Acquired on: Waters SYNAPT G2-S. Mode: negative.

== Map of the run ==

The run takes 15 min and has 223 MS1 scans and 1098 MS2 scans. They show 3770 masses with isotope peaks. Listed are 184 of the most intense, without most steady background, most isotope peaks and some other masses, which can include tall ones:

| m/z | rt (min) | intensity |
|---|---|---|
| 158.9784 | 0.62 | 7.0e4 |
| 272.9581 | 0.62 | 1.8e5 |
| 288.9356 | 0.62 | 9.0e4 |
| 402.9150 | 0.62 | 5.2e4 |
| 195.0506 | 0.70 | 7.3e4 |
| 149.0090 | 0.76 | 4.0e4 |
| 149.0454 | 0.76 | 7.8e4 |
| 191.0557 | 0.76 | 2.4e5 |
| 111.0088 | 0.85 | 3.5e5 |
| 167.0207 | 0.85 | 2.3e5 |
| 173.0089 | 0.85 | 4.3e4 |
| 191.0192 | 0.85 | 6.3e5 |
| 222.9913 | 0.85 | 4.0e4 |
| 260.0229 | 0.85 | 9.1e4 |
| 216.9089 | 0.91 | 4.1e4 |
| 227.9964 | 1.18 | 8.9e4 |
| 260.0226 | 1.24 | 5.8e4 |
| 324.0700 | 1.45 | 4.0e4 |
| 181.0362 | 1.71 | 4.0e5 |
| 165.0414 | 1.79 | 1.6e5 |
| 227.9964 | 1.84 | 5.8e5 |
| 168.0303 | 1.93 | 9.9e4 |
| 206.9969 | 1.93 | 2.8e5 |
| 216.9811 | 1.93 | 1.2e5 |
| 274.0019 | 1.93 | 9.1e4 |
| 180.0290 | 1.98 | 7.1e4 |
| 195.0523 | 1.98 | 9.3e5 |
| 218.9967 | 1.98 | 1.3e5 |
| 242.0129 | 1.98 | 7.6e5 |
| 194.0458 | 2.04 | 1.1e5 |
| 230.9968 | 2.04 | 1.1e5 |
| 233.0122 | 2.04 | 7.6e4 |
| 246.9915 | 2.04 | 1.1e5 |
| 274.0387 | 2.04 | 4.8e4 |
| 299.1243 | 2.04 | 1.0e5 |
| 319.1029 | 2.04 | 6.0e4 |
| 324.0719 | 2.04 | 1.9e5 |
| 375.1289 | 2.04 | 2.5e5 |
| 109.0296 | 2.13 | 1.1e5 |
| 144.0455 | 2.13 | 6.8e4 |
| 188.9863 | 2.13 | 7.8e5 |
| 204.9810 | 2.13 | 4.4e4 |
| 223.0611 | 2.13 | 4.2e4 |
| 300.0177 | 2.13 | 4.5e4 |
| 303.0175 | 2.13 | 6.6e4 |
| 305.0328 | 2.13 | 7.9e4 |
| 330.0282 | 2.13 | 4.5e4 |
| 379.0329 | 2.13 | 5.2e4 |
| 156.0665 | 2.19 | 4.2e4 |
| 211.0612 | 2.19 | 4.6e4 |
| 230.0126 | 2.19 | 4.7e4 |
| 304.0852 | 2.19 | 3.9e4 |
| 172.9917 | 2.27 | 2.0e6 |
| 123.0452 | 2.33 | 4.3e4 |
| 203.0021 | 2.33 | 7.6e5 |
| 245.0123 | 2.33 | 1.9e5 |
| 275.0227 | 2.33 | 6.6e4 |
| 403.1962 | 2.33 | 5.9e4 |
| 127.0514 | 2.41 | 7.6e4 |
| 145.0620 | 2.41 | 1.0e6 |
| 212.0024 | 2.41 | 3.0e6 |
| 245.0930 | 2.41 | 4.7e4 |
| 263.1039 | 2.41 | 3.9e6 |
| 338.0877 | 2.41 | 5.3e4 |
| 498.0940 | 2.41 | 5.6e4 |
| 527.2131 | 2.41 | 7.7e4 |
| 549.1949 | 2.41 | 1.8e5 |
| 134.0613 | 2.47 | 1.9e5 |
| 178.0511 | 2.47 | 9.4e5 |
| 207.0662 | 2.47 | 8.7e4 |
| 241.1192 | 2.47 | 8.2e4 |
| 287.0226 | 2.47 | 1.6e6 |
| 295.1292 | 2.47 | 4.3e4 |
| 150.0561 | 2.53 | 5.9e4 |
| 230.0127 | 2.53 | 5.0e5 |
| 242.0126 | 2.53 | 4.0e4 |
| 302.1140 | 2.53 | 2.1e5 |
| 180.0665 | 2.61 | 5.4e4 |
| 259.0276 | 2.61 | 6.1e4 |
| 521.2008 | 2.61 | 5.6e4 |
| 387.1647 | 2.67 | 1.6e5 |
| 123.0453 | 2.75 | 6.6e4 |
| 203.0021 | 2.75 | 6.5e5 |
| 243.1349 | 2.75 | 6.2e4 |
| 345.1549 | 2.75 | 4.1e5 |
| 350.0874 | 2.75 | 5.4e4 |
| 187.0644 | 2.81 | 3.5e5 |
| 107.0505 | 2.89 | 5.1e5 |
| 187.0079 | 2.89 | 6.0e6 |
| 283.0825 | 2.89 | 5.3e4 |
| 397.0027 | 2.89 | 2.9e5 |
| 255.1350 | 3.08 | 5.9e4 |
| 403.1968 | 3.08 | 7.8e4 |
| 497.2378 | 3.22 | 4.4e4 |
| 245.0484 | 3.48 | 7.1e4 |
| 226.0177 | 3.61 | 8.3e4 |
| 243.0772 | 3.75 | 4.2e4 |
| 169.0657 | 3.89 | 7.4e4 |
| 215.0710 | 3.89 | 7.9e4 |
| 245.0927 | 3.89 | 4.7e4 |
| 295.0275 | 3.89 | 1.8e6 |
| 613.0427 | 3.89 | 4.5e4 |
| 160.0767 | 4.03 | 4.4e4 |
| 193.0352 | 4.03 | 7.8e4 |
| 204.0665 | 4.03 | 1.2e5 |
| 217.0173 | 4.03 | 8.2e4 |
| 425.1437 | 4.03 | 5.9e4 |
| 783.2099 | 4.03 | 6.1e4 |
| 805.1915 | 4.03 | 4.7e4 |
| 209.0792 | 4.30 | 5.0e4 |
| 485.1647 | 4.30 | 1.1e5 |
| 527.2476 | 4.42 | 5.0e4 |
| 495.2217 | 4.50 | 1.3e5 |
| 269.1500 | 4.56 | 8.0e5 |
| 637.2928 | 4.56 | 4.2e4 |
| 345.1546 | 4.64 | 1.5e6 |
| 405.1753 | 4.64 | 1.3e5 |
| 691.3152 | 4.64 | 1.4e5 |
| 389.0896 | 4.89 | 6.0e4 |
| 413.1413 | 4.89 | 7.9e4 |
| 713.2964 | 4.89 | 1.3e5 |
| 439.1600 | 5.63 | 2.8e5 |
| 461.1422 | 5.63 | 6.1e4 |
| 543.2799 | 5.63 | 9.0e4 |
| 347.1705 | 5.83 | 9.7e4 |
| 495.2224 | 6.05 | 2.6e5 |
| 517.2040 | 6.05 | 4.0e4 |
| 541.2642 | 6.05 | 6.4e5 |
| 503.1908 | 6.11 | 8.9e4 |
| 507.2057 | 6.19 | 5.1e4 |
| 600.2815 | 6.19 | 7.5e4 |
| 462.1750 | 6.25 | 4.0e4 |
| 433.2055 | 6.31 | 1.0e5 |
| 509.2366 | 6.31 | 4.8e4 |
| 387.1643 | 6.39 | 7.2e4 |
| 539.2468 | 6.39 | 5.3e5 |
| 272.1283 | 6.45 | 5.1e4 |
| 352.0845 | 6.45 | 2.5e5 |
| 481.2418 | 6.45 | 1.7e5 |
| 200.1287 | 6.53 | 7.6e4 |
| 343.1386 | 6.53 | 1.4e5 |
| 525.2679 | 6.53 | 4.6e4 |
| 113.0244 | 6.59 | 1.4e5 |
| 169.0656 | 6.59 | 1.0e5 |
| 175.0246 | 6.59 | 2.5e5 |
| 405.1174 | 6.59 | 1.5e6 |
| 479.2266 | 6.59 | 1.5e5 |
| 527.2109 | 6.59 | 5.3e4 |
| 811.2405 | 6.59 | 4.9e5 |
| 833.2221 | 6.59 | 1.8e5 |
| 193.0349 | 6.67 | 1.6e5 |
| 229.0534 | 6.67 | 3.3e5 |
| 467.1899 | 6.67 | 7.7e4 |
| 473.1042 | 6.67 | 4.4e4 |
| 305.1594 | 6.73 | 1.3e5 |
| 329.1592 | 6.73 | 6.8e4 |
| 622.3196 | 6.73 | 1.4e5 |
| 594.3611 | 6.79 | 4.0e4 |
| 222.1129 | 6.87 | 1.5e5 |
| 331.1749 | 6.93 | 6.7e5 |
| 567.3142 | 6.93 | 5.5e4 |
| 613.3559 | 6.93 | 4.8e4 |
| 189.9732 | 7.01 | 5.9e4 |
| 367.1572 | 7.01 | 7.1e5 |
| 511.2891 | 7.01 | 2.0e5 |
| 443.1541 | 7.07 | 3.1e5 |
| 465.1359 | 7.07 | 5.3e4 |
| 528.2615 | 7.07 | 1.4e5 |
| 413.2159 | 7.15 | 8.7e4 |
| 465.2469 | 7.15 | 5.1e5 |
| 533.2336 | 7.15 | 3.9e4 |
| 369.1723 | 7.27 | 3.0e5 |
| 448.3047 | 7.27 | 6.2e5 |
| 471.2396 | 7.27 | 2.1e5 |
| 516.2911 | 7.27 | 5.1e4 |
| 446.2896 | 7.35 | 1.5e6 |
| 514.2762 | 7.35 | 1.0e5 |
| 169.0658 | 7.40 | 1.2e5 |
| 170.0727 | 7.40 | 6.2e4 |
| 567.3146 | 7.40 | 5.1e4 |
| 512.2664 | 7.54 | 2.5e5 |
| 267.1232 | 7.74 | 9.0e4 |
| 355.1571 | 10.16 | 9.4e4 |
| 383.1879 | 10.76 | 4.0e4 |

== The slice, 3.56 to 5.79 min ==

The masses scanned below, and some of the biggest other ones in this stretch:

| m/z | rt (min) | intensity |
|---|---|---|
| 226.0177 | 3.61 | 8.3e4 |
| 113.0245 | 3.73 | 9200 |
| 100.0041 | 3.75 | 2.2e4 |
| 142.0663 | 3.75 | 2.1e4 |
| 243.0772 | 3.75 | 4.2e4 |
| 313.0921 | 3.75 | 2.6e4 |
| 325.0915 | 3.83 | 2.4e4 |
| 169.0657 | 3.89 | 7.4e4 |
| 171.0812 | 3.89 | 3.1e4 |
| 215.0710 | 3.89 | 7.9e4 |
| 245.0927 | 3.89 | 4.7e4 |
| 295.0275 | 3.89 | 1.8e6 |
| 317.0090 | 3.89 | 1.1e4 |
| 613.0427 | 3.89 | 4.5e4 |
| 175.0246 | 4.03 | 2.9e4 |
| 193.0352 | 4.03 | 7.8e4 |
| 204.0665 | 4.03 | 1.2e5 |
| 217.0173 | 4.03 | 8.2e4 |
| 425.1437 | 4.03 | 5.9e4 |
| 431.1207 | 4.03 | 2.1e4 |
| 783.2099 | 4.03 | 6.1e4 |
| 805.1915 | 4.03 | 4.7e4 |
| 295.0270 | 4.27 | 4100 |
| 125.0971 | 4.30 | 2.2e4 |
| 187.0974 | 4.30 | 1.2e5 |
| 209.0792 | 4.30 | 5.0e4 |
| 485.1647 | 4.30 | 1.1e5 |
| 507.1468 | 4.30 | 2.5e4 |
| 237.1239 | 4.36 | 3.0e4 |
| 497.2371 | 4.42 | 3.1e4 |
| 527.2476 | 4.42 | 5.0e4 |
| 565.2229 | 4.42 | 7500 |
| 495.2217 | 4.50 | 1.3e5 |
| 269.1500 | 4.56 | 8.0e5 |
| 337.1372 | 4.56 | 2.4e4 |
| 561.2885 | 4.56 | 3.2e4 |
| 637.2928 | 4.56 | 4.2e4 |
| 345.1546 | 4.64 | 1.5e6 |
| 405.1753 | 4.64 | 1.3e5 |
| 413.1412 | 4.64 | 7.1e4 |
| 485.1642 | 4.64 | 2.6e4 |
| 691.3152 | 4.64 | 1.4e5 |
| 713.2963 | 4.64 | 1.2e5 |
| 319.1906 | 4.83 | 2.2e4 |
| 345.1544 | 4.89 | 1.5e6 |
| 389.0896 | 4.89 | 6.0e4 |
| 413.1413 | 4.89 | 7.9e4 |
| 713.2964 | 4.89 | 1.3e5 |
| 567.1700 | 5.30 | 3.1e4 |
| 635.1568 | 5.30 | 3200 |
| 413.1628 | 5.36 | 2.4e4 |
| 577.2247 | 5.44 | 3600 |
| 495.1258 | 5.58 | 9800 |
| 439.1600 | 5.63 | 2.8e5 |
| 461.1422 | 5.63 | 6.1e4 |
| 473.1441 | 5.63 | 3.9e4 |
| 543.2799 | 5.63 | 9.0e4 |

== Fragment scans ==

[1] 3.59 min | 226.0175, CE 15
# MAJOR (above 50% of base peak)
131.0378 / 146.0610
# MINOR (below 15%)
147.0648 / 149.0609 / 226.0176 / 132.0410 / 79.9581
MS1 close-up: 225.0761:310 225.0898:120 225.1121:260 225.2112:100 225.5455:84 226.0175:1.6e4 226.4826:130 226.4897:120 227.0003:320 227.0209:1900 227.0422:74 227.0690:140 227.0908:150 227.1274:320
Best ion formula, uncertain: C9H8NO4S-. Confidence 0.87.
Annotated peaks:
  226.0176 C9H8NO4S- precursor
  146.0610 C9H8NO-

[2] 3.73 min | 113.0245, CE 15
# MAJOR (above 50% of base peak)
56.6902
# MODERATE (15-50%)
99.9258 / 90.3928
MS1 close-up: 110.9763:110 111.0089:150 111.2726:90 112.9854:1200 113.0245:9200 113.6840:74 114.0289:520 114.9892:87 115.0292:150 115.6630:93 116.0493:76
Composition C5H5O3-; not identified further. A better scan would help confirm this. Some main peaks are unassigned, so the spectrum may be mixed.

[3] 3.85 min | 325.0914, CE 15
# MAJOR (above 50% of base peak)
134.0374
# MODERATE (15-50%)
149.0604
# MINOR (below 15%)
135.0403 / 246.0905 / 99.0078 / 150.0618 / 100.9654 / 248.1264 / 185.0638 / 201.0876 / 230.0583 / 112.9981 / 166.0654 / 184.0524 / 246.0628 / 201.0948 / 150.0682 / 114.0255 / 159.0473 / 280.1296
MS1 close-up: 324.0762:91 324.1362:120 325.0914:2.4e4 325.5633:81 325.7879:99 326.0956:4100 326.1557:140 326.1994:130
C15H17O8-; most likely C15H18O8 as [M-H]-. No structure assigned. Confidence 0.90. Class: Organooxygen compounds.
Chance of each structure for C15H18O8 [M-H]-:
  4-vinylguaiacol glucuronide, C=Cc1ccc(OC2OC(C(=O)O)C(O)C(O)C2O)c(OC)c1: 0.45
  other: 0.55
Annotated peaks:
  149.0604 C9H9O2-

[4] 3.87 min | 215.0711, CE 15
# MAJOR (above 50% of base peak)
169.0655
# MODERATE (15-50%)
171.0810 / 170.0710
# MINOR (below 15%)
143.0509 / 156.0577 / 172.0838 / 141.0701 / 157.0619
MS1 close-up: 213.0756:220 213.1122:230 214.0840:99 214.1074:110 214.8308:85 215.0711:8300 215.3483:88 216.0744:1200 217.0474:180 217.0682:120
Composition C13H11O3-; not identified further. Confidence 1.00. Class: Naphthalenes.
Annotated peaks:
  171.0810 C12H11O-
  169.0655 C12H9O-
  143.0509 C10H7O-
  141.0701 C11H9-

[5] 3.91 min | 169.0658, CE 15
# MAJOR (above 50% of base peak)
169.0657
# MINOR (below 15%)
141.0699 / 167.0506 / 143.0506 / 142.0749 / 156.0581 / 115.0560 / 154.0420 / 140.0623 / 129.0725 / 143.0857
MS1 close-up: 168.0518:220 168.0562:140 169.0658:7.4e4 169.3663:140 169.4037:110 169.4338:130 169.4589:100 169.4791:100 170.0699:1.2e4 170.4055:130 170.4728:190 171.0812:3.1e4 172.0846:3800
Appears at about the same time as scan 4, whose fragments include this mass, so it may be a piece formed before the scan. Going by this scan only: Composition C12H9O-; not identified further. Confidence 1.00.
Annotated peaks:
  169.0657 C12H9O- precursor
  143.0506 C10H7O-
  141.0699 C11H9-
  115.0560 C9H7-

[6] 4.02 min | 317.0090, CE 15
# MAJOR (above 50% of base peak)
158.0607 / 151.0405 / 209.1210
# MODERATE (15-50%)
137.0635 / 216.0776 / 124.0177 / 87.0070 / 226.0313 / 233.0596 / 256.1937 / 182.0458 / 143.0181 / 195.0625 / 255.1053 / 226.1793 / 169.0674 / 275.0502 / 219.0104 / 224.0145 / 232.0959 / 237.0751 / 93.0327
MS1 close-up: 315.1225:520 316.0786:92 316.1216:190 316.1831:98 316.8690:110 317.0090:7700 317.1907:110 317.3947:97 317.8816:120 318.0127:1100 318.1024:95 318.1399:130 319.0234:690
Composition C13H10NaO6S-; not identified further. Another ion of the same compound would help confirm this. Some main peaks are unassigned, so the spectrum may be mixed.

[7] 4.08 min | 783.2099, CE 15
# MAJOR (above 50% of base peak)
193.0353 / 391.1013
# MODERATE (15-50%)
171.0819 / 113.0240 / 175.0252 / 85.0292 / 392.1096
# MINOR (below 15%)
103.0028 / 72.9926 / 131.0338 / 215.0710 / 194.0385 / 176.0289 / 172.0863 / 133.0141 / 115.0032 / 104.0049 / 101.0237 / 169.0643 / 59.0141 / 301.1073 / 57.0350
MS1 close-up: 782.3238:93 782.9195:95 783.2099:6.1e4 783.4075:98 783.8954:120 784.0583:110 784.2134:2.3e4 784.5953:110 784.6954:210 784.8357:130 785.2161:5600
The ion at 391.1013 would be the monomer if this is a proton-bound dimer.

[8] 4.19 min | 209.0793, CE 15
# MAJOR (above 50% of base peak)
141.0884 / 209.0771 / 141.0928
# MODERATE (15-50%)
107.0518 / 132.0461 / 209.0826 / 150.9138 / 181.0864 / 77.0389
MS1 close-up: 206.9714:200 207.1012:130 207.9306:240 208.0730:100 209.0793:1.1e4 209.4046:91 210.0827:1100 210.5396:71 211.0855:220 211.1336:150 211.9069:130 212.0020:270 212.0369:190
Composition C9H14NaO4-; not identified further. Another ion of the same compound would help confirm this. Confidence 0.98.
Annotated peaks:
  141.0928 C8H13O2-
  77.0389 C6H5-

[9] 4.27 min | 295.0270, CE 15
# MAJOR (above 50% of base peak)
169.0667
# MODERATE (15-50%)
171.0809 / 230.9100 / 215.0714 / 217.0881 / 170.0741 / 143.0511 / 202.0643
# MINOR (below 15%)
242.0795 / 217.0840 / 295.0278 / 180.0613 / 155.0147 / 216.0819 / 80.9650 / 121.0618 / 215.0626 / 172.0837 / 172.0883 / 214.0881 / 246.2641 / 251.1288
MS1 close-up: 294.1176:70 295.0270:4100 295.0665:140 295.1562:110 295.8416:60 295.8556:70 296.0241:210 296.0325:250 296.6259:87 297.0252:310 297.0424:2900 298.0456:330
C13H11O6S-; most likely C13H12O6S as [M-H]-. No structure assigned. Confidence 0.78.
Chance of each structure for C13H12O6S [M-H]-:
  Desmethylnaproxen-6-O-sulfate, CC(C(=O)O)c1ccc2cc(OS(=O)(=O)O)ccc2c1: 0.20
  O=C(O)CCc1ccc2cc(OS(=O)(=O)O)ccc2c1 (in silico): 0.03
  other: 0.77
Annotated peaks:
  295.0278 C13H11O6S- precursor
  215.0714 C13H11O3-
  171.0809 C12H11O-
  169.0667 C12H9O-
  143.0511 C10H7O-
  80.9650 HO3S-

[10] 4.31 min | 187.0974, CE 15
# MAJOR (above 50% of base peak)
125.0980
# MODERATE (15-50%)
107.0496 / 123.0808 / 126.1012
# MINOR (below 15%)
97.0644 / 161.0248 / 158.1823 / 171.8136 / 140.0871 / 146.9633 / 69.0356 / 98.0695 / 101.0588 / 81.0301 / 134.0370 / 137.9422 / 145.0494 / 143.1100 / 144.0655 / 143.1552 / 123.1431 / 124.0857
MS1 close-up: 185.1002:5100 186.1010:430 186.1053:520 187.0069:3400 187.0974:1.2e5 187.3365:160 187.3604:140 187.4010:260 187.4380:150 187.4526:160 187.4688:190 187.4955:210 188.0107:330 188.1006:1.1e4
C9H15O4-; most likely C9H16O4 as [M-H]-. No structure assigned. Confidence 0.99. Class: Fatty Acyls.
Chance of each structure for C9H16O4 [M-H]-:
  Azelaic acid, O=C(O)CCCCCCCC(=O)O: 0.32
  other: 0.68
Annotated peaks:
  125.0980 C8H13O-
  123.0808 C8H11O-
  107.0496 C7H7O-

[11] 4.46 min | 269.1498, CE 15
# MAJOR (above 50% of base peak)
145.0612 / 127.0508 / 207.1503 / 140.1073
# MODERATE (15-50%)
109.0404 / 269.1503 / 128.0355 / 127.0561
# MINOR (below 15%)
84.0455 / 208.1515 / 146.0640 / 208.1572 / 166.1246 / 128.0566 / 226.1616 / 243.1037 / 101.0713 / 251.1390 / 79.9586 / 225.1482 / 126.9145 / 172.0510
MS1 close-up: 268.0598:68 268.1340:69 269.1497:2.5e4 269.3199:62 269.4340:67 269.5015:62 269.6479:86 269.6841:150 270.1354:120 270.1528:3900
Composition C13H21N2O4-; not identified further. Confidence 1.00. Class: Carboxylic acids and derivatives.
Annotated peaks:
  269.1503 C13H21N2O4- precursor
  207.1503 C12H19N2O-
  166.1246 C10H16NO-
  145.0612 C5H9N2O3-
  140.1073 C8H14NO-
  128.0355 C5H6NO3-
  127.0561 C10H7-
  127.0508 C5H7N2O2-
  109.0404 C5H5N2O-
  84.0455 C4H6NO-

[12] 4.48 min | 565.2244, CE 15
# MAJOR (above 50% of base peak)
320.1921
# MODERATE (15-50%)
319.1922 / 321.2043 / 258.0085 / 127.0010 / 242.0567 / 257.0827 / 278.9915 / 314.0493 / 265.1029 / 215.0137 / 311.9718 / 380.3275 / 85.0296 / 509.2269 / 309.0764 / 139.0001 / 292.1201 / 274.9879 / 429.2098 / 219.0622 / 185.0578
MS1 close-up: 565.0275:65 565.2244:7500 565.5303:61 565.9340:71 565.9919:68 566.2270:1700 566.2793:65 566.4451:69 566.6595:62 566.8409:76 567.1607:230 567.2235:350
Tentative formulas, best first: C23H37N2O14-, score 0.09.

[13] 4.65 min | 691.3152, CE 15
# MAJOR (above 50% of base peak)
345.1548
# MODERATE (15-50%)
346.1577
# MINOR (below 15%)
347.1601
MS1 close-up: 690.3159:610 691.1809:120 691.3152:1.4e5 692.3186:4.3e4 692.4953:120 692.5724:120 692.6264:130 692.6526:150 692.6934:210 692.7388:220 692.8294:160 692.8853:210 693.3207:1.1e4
The ion at 345.1548 would be the monomer if this is a proton-bound dimer. Tentative formulas, best first: C27H51N2O18-, score 0.08.

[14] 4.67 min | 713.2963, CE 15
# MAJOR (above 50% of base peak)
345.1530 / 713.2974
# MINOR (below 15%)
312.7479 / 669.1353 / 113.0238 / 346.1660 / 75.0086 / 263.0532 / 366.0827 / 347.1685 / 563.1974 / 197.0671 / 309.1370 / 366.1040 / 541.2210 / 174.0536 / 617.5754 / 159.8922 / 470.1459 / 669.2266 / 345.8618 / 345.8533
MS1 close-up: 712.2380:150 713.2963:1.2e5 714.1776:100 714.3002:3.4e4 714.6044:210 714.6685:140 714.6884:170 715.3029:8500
Tentative formulas, best first: C34H50O14P-, score 0.24.

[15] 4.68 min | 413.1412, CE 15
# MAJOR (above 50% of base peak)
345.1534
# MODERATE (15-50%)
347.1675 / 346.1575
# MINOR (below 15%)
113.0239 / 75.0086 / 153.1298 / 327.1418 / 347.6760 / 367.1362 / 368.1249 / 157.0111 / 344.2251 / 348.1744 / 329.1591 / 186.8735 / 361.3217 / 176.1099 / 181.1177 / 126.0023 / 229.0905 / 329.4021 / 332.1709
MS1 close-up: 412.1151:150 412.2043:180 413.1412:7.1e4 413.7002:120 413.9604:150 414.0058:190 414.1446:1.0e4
Composition C17H26NaO10-; not identified further. Another ion of the same compound would help confirm this. Confidence 0.93.
Annotated peaks:
  327.1418 C14H24NaO7-
  153.1298 C10H17O-
  113.0239 C5H5O3-
  75.0086 C2H3O3-

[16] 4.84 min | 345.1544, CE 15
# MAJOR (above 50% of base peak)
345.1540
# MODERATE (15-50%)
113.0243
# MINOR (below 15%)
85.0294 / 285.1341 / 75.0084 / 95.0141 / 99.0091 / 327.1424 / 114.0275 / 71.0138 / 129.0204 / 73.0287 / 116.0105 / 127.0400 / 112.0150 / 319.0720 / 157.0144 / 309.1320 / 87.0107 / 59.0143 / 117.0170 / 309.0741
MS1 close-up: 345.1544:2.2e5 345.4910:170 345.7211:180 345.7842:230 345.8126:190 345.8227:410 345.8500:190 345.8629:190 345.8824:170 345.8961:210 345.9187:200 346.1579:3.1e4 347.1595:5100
Composition C16H25O8-; not identified further. Confidence 1.00.
Annotated peaks:
  345.1540 C16H25O8- precursor
  327.1424 C16H23O7-
  309.1320 C16H21O6-
  285.1341 C14H21O6-
  157.0144 C6H5O5-
  129.0204 C5H5O4-
  127.0400 C6H7O3-
  113.0243 C5H5O3-
  99.0091 C4H3O3-
  95.0141 C5H3O2-
  85.0294 C4H5O2-
  75.0084 C2H3O3-
  73.0287 C3H5O2-
  71.0138 C3H3O2-
  59.0143 C2H3O2-

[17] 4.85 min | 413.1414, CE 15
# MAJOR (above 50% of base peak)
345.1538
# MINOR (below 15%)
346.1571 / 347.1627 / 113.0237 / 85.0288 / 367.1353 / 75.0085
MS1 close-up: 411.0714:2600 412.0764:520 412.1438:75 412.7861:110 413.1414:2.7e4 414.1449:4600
Comes out with scan 16, and the two masses fit one molecule, C16H26O8, as [M-H]- there and [M-H+HCOONa]- here. That would make the ion C17H26NaO10-.
Annotated peaks:
  367.1353 C16H24NaO8-
  113.0237 C5H5O3-
  85.0288 C4H5O2-

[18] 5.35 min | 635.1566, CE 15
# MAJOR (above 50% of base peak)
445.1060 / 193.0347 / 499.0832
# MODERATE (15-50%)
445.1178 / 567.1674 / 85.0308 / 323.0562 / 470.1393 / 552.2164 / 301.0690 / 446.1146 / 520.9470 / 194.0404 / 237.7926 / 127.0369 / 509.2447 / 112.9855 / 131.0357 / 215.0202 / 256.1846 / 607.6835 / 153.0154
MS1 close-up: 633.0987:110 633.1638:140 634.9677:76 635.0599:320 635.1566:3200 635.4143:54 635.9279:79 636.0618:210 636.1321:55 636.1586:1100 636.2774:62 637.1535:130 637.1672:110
Best ion formula, uncertain: C27H32NaO16-. Another ion of the same compound would help confirm this. Confidence 0.75.
Annotated peaks:
  499.0832 C22H20NaO12-
  301.0690 C14H14NaO6-
  215.0202 C8H7O7-
  131.0357 C5H7O4-
  127.0369 C4H8NaO3-
  112.9855 C2H2NaO4-
  85.0308 C4H5O2-

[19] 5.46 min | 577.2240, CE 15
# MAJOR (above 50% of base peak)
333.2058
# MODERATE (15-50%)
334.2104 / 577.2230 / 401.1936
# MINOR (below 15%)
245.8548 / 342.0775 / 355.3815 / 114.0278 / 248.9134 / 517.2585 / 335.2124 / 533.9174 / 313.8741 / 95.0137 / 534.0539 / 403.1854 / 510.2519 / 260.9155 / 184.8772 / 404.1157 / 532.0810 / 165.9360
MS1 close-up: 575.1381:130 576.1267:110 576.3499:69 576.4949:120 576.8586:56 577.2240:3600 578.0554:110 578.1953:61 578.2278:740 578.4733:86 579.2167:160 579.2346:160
Mass differences fit C6H8O6 to 401.1936.

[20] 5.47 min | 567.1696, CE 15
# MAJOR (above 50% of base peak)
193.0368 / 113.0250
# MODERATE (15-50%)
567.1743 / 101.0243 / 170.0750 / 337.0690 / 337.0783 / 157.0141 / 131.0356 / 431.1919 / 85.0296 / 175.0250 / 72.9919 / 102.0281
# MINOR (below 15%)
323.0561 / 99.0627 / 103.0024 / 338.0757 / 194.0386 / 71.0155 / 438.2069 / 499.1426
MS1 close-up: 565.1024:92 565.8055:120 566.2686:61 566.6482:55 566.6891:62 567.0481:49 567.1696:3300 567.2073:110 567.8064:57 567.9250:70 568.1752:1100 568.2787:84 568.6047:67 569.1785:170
Best ion formula, uncertain: C26H31O14-. Confidence 0.62.
Annotated peaks:
  567.1743 C26H31O14- precursor
  499.1426 C22H27O13-
  337.0783 C12H17O11-
  193.0368 C6H9O7-
  175.0250 C6H7O6-
  157.0141 C6H5O5-
  131.0356 C5H7O4-
  113.0250 C5H5O3-
  103.0024 C3H3O4-
  101.0243 C4H5O3-
  85.0296 C4H5O2-
  72.9919 C2HO3-

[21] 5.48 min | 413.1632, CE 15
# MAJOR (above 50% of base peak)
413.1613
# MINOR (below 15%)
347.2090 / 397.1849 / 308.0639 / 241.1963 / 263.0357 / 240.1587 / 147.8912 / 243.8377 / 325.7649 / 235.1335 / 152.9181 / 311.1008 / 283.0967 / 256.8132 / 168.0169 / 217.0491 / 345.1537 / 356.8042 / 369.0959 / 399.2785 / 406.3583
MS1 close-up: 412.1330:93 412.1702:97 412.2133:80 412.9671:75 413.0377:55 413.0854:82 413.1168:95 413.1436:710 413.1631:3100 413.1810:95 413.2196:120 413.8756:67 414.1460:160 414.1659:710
Best ion formula, uncertain: C20H29O7S-. A better scan would help confirm this.

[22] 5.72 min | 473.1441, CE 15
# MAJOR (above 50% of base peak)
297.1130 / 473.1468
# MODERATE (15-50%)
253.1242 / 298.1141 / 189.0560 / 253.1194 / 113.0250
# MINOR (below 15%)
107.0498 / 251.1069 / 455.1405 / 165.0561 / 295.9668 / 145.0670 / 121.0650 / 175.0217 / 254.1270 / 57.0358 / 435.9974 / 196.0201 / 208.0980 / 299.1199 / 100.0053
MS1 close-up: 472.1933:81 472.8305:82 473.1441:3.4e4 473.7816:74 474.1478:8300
C24H25O10-; most likely C24H26O10 as [M-H]-. No structure assigned. Confidence 0.75.
Chance of each structure for C24H26O10 [M-H]-:
  Enterolactone 3''-glucuronide, O=C1OCC(Cc2cccc(OC3OC(C(=O)O)C(O)C(O)C3O)c2)C1Cc1cccc(O)c1: 0.34
  Enterolactone 3'-glucuronide, O=C1OCC(Cc2cccc(O)c2)C1Cc1cccc(OC2OC(C(=O)O)C(O)C(O)C2O)c1: 0.19
  other: 0.47
Annotated peaks:
  473.1468 C24H25O10- precursor
  297.1130 C18H17O4-
  253.1242 C17H17O2-
  251.1069 C17H15O2-
  189.0560 C11H9O3-
  165.0561 C9H9O3-
  145.0670 C10H9O-
  121.0650 C8H9O-
  113.0250 C5H5O3-
  107.0498 C7H7O-
  57.0358 C3H5O-

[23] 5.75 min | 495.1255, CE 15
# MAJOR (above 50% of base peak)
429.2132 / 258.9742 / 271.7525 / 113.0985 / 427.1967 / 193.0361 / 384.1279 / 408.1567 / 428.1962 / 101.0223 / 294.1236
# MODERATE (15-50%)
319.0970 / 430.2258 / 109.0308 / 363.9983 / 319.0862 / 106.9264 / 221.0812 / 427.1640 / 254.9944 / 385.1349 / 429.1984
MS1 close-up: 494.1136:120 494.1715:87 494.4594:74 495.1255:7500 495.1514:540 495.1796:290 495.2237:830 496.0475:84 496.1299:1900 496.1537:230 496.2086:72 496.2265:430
Appears at about the same time as scan 22, and the two masses fit one molecule, C24H26O10, as [M-H]- there and [M+Na-2H]- here. The ion is then C24H24NaO10-.

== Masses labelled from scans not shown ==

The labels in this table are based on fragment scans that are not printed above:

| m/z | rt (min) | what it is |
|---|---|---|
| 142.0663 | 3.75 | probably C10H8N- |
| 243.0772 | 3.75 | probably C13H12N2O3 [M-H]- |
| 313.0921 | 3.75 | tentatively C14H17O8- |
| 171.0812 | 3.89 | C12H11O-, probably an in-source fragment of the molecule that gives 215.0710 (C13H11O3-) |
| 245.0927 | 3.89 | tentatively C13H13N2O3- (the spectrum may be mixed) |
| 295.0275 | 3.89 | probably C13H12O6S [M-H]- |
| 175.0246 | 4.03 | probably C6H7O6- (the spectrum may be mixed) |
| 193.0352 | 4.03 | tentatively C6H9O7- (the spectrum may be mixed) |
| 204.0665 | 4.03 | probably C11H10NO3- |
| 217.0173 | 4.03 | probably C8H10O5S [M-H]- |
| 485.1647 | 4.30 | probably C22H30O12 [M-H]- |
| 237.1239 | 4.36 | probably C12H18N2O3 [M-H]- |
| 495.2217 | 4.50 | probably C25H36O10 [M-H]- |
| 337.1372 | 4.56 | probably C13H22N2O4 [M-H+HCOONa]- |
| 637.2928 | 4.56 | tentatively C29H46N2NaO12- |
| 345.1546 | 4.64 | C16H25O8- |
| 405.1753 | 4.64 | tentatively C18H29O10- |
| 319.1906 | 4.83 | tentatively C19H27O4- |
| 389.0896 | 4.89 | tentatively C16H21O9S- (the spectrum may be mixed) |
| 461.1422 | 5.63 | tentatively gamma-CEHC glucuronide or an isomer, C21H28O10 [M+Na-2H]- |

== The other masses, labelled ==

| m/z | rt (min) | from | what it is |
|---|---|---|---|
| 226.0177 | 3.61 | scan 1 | tentatively C9H8NO4S- |
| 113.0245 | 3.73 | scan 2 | probably C5H5O3- (the spectrum may be mixed) |
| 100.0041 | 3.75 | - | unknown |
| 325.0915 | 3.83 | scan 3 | probably C15H18O8 [M-H]- |
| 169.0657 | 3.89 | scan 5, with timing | C12H9O-, probably an in-source fragment of the molecule that gives 215.0710 (C13H11O3-) |
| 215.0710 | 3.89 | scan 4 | C13H11O3- |
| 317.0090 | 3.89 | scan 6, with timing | probably [M+Na-2H]- of the molecule that gives 295.0275 (C13H12O6S) |
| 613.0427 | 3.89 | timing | probably [2M+Na-2H]- of the molecule that gives 295.0275 (C13H12O6S) |
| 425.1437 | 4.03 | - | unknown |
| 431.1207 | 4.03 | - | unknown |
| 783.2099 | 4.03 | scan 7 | unknown |
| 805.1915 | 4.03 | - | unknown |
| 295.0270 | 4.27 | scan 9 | probably C13H12O6S [M-H]- |
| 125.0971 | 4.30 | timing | probably an in-source fragment of the molecule that gives 187.0974 (C9H16O4) |
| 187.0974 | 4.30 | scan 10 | probably C9H16O4 [M-H]- |
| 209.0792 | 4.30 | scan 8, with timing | probably [M+Na-2H]- of the molecule that gives 187.0974 (C9H16O4) |
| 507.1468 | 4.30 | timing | probably [M+Na-2H]- of the molecule that gives 485.1647 (C22H30O12) |
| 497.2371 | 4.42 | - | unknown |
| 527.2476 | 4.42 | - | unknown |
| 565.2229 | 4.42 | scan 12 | unknown |
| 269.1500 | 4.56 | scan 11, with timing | probably [M-H]- of the molecule that gives 337.1372 (C13H22N2O4) |
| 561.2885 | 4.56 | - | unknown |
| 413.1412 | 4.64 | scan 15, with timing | probably [M-H+HCOONa]- of the molecule that gives 345.1546 (C16H26O8) |
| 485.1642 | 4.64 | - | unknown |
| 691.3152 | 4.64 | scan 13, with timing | probably [2M-H]- of the molecule that gives 345.1546 (C16H26O8) |
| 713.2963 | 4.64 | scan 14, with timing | probably [2M+Na-2H]- of the molecule that gives 345.1546 (C16H26O8) |
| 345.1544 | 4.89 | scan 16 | C16H25O8-, which with 413.1413 and 713.2964 fits [M-H]- of C16H26O8 |
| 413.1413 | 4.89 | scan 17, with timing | probably [M-H+HCOONa]- of the molecule that gives 345.1544 (C16H26O8) |
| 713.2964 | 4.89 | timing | probably [2M+Na-2H]- of the molecule that gives 345.1544 (C16H26O8) |
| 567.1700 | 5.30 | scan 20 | tentatively C26H31O14- |
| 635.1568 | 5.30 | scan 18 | tentatively C27H32NaO16- |
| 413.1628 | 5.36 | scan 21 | tentatively C20H29O7S- |
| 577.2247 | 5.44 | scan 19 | unknown |
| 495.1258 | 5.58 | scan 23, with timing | probably [M+Na-2H]- of the molecule that gives 473.1441 (C24H26O10) |
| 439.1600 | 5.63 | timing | probably [M-H]- of the molecule that gives 461.1422 (tentatively gamma-CEHC glucuronide or an isomer) |
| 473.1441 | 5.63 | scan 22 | probably C24H26O10 [M-H]- |
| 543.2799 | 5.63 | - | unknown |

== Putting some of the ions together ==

- At 3.89 min, 3 masses probably come from one molecule, C13H12O6S: 295.0275 [M-H]-, 317.0090 [M+Na-2H]- and 613.0427 [2M+Na-2H]-.
- At 4.30 min, 3 masses probably come from one molecule, C9H16O4: 187.0974 [M-H]-, 209.0792 [M+Na-2H]- and 125.0971 fragment.
- At 4.30 min, 2 masses probably come from one molecule, C22H30O12: 485.1647 [M-H]- and 507.1468 [M+Na-2H]-.
- At 4.56 min, 2 masses probably come from one molecule, C13H22N2O4: 337.1372 [M-H+HCOONa]- and 269.1500 [M-H]-.
- At 4.64 min, 4 masses probably come from one molecule, C16H26O8: 345.1546 [M-H]-, 413.1412 [M-H+HCOONa]-, 691.3152 [2M-H]- and 713.2963 [2M+Na-2H]-.
- At 4.89 min, 3 masses probably come from one molecule, C16H26O8: 345.1544 [M-H]-, 413.1413 [M-H+HCOONa]- and 713.2964 [2M+Na-2H]-.
- At 5.63 min, 2 masses probably come from one molecule, tentatively gamma-CEHC glucuronide or an isomer (C21H28O10): 461.1422 [M+Na-2H]- and 439.1600 [M-H]-.
- At 5.63 min, 2 masses probably come from one molecule, C24H26O10: 473.1441 [M-H]- and 495.1258 [M+Na-2H]-.